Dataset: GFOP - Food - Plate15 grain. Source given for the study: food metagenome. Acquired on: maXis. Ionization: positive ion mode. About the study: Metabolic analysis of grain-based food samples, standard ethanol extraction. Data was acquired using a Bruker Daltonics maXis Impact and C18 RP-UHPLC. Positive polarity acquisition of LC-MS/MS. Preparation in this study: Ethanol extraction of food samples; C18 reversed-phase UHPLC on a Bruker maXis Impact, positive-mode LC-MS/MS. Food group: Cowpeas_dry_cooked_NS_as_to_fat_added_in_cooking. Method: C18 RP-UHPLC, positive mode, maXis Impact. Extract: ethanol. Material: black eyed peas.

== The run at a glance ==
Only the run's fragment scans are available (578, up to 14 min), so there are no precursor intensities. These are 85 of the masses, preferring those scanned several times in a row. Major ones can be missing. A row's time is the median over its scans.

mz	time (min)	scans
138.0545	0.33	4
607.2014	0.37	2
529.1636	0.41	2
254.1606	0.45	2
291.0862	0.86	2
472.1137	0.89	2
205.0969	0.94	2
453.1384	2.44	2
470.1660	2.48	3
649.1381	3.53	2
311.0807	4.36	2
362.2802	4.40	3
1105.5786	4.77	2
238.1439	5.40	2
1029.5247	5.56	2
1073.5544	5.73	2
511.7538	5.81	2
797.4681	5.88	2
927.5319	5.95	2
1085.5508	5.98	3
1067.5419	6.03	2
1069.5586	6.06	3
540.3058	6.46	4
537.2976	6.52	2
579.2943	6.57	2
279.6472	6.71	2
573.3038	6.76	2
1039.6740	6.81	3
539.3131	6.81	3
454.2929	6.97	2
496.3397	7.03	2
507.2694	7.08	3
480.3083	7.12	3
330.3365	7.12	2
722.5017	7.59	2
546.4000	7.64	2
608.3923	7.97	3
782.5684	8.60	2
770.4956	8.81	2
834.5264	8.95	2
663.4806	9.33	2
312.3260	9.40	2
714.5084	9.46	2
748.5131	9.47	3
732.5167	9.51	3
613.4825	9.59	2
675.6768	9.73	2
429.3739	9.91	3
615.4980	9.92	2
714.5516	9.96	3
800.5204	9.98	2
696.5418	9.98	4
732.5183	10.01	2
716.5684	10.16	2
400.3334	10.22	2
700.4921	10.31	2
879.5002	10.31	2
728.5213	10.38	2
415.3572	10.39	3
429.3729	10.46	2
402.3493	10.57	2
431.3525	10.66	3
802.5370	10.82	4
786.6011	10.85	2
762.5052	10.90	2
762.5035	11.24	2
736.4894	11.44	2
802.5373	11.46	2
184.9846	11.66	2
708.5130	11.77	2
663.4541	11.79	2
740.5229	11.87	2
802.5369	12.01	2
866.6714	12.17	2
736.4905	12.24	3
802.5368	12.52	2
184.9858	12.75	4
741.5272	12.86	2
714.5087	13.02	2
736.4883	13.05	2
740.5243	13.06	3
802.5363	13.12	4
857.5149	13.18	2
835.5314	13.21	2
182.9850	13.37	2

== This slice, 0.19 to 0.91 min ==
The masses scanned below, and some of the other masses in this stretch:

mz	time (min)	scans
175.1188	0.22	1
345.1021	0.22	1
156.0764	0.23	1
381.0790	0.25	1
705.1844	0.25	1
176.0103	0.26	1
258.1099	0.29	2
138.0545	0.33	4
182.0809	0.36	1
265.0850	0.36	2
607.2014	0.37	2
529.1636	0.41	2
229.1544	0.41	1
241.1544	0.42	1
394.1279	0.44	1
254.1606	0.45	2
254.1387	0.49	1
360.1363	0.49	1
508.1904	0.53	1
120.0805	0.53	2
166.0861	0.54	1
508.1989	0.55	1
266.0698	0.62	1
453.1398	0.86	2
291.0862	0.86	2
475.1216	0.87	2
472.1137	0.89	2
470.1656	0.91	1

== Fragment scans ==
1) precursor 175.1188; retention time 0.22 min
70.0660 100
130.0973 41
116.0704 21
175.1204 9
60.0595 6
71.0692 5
Neutral losses: CH3NO to 130.0973. Likely Arginine, NC(N)=NCCCC(N)C(=O)O (C6H14N4O2, [M+H]+). Estimated probability 0.85. Class: Carboxylic acids and derivatives.
Ranked candidates for C6H14N4O2 [M+H]+:
Arginine, NC(N)=NCCCC(N)C(=O)O, p=0.85
something else, p=0.15

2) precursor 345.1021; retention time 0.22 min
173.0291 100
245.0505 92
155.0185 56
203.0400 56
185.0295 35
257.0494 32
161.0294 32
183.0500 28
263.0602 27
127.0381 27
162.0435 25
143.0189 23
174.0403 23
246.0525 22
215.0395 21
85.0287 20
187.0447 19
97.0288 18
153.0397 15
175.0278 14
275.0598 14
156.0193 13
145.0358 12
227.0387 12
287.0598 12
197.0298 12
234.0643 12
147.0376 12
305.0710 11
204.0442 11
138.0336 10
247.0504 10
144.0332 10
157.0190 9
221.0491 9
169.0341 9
Neutral losses: C6H10O5 to 183.0500. Fragments with one fitting formula: 97.0288 C5H5O2+, 85.0287 C4H5O2+. Formula: undetermined. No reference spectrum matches.

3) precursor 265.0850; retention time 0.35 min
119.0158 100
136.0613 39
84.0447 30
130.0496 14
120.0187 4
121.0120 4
Likely Glutamyl-S-methylcysteine, CSCC(NC(=O)CCC(N)C(=O)O)C(=O)O (C9H16N2O5S, [M+H]+). Estimated probability 0.71. Class: Carboxylic acids and derivatives.
Ranked candidates for C9H16N2O5S [M+H]+:
Glutamyl-S-methylcysteine, CSCC(NC(=O)CCC(N)C(=O)O)C(=O)O, p=0.71
something else, p=0.29

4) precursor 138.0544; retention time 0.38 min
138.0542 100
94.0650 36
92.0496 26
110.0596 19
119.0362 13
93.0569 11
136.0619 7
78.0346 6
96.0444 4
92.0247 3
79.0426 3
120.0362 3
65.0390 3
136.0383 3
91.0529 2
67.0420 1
C7H7NO2, [M+H]+: Trigonelline or an isomer (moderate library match). C[n+]1cccc(C(=O)[O-])c1. Compound class: Organoheterocyclic compounds / Pyridines and derivatives.

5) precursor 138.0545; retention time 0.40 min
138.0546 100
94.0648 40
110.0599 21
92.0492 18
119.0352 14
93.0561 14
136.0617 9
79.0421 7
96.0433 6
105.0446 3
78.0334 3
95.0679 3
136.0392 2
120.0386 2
Formula C7H7NO2, ion [M+H]+. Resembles Trigonelline (C[n+]1cccc(C(=O)[O-])c1) but not peak for peak; possibly an isomer.

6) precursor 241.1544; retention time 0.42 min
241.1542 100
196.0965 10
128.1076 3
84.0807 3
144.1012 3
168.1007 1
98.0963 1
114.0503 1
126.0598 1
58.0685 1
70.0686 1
Ion formula C12H21N2O3+; adduct and structure open. Estimated probability 0.95.

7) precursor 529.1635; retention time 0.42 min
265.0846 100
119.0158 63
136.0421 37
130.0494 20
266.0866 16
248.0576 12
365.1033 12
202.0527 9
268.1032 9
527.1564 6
Appears at about the same time as scan 3, and together they fit one molecule, C9H16N2O5S, as [M+H]+ there and [2M+H]+ here. So this ion is probably C18H33N4O10S2+.

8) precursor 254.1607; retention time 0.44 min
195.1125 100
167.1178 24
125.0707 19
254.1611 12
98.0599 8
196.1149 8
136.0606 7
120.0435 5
Tentatively Verpacamide A, NC(N)=NCCCC1NC(=O)C2CCCN2C1=O or a related isomer (C11H19N5O2, [M+H]+). Estimated probability 0.68.

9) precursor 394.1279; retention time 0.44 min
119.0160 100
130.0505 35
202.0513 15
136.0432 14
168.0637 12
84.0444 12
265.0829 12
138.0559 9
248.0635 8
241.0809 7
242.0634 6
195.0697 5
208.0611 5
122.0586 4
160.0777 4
Likely CSCC(NC(=O)CCC(NC(=O)CCC(N)C(=O)O)C(=O)O)C(=O)O (C14H23N3O8S, [M+H]+). Estimated probability 0.76.
Ranked candidates for C14H23N3O8S [M+H]+:
CSCC(NC(=O)CCC(NC(=O)CCC(N)C(=O)O)C(=O)O)C(=O)O, p=0.76
something else, p=0.24

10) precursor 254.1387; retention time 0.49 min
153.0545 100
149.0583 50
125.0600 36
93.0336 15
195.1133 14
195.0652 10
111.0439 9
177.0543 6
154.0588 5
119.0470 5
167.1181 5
Ion formula C13H20NO4+; adduct and structure open. Estimated probability 0.99.

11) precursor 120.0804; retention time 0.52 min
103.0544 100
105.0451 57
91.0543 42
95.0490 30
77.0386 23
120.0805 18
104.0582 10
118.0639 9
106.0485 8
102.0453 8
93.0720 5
Ion formula C8H10N+; adduct and structure open. Possibly formed in the source. Estimated probability 1.00.

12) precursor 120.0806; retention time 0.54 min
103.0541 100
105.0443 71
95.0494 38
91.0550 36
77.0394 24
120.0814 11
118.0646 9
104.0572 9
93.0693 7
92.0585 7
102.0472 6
Ion formula C8H10N+; adduct and structure open. Possibly formed in the source. Estimated probability 0.93.

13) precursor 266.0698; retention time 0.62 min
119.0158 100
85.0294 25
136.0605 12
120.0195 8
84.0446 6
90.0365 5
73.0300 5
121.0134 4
Fragments with one fitting formula: 84.0446 C4H6NO+. Ranked ion formulas (unconfirmed): C9H16NO6S+ 0.09. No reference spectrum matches.

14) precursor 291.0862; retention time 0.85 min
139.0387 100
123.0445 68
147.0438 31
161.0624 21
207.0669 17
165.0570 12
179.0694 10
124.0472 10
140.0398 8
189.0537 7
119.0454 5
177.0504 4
[M+H]+, C15H14O6, c1c(C2Oc3cc(O)cc(O)c3CC2O)ccc(O)c1O, epicatechin [level 2] The spectrum does not separate it from 3`,4,4`,5,7-Pentahydroxyflavan (Oc1cc(O)c2c(c1)OC(c1ccc(O)c(O)c1)CC2O). Belongs to Phenylpropanoids and polyketides > Flavonoids.

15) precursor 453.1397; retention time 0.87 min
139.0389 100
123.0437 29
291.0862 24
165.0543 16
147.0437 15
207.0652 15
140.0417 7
Neutral losses: C6H10O5 to 291.0862. Tentatively Catechin 7-O-glucopyranoside, OCC1OC(Oc2cc(O)c3c(c2)OC(c2ccc(O)c(O)c2)C(O)C3)C(O)C(O)C1O or a related isomer (C21H24O11, [M+H]+). Estimated probability 0.53. Class: Flavonoids.
Ranked candidates for C21H24O11 [M+H]+:
Catechin 7-O-glucopyranoside, OCC1OC(Oc2cc(O)c3c(c2)OC(c2ccc(O)c(O)c2)C(O)C3)C(O)C(O)C1O, p=0.32
Catechin-5-O-glucoside, OCC1OC(Oc2cc(O)cc3c2CC(O)C(c2ccc(O)c(O)c2)O3)C(O)C(O)C1O, p=0.17
Catechin 4'-O-glucopyranoside, OCC1OC(Oc2ccc(C3Oc4cc(O)cc(O)c4CC3O)cc2O)C(O)C(O)C1O, p=0.07
Catechin 3'-glucoside, OCC1OC(Oc2cc(C3Oc4cc(O)cc(O)c4CC3O)ccc2O)C(O)C(O)C1O, p=0.05
something else, p=0.39

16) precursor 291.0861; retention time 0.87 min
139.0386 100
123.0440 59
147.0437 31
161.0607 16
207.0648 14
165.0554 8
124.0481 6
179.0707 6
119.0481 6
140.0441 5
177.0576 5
Level 2: epicatechin | C15H14O6 | [M+H]+ | Oc1cc(O)c2c(c1)OC(c1ccc(O)c(O)c1)C(O)C2 Alternative with the same formula: 3`,4,4`,5,7-Pentahydroxyflavan (Oc1cc(O)c2c(c1)OC(c1ccc(O)c(O)c1)CC2O).

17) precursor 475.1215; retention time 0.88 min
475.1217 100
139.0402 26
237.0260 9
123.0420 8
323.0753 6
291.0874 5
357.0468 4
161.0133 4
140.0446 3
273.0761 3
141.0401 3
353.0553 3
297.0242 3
Appears at about the same time as scan 15, and the two masses fit one molecule, C21H24O11, as [M+H]+ there and [M+Na]+ here. That would make the ion C21H24NaO11+.

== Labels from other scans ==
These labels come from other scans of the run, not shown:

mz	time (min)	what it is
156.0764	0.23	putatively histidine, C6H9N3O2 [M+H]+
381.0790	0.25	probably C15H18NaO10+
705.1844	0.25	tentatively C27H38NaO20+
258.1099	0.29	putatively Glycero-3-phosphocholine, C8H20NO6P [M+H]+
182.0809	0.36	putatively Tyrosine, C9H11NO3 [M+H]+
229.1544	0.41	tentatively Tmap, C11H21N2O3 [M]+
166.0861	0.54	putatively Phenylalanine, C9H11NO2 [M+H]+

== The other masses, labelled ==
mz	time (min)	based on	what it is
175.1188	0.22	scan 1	likely Arginine, C6H14N4O2 [M+H]+
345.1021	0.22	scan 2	unlabelled
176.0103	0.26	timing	probably [M+K]+ of the molecule that gives 138.0545 (tentatively Trigonelline or an isomer)
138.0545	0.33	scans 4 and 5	tentatively Trigonelline or an isomer, C7H7NO2 [M+H]+
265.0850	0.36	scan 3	likely Glutamyl-S-methylcysteine, C9H16N2O5S [M+H]+
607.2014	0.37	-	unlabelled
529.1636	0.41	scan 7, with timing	probably [2M+H]+ of the molecule that gives 265.0850 (likely Glutamyl-S-methylcysteine)
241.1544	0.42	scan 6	C12H21N2O3+
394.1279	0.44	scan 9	likely CSCC(NC(=O)CCC(NC(=O)CCC(N)C(=O)O)C(=O)O)C(=O)O, C14H23N3O8S [M+H]+
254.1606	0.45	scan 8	tentatively Verpacamide A or an isomer, C11H19N5O2 [M+H]+
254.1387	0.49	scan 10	C13H20NO4+
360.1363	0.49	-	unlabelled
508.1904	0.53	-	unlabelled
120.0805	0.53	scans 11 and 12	C8H10N+
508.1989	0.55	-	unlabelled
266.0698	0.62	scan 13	unlabelled
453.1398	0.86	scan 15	tentatively Catechin 7-O-glucopyranoside or an isomer, C21H24O11 [M+H]+
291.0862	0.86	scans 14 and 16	putatively epicatechin or an isomer, C15H14O6 [M+H]+
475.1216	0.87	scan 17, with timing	probably [M+Na]+ of the molecule that gives 453.1398 (tentatively Catechin 7-O-glucopyranoside or an isomer)
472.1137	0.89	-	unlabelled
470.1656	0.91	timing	probably [M+NH4]+ of the molecule that gives 453.1398 (tentatively Catechin 7-O-glucopyranoside or an isomer)

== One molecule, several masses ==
- At 0.33 min, 2 masses probably come from one molecule, tentatively Trigonelline or an isomer (C7H7NO2): 138.0545 [M+H]+ and 176.0103 [M+K]+.
- At 0.36 min, 2 masses probably come from one molecule, likely Glutamyl-S-methylcysteine (C9H16N2O5S): 265.0850 [M+H]+ and 529.1636 [2M+H]+.
- At 0.86 min, 3 masses probably come from one molecule, tentatively Catechin 7-O-glucopyranoside or an isomer (C21H24O11): 453.1398 [M+H]+, 475.1216 [M+Na]+ and 470.1656 [M+NH4]+.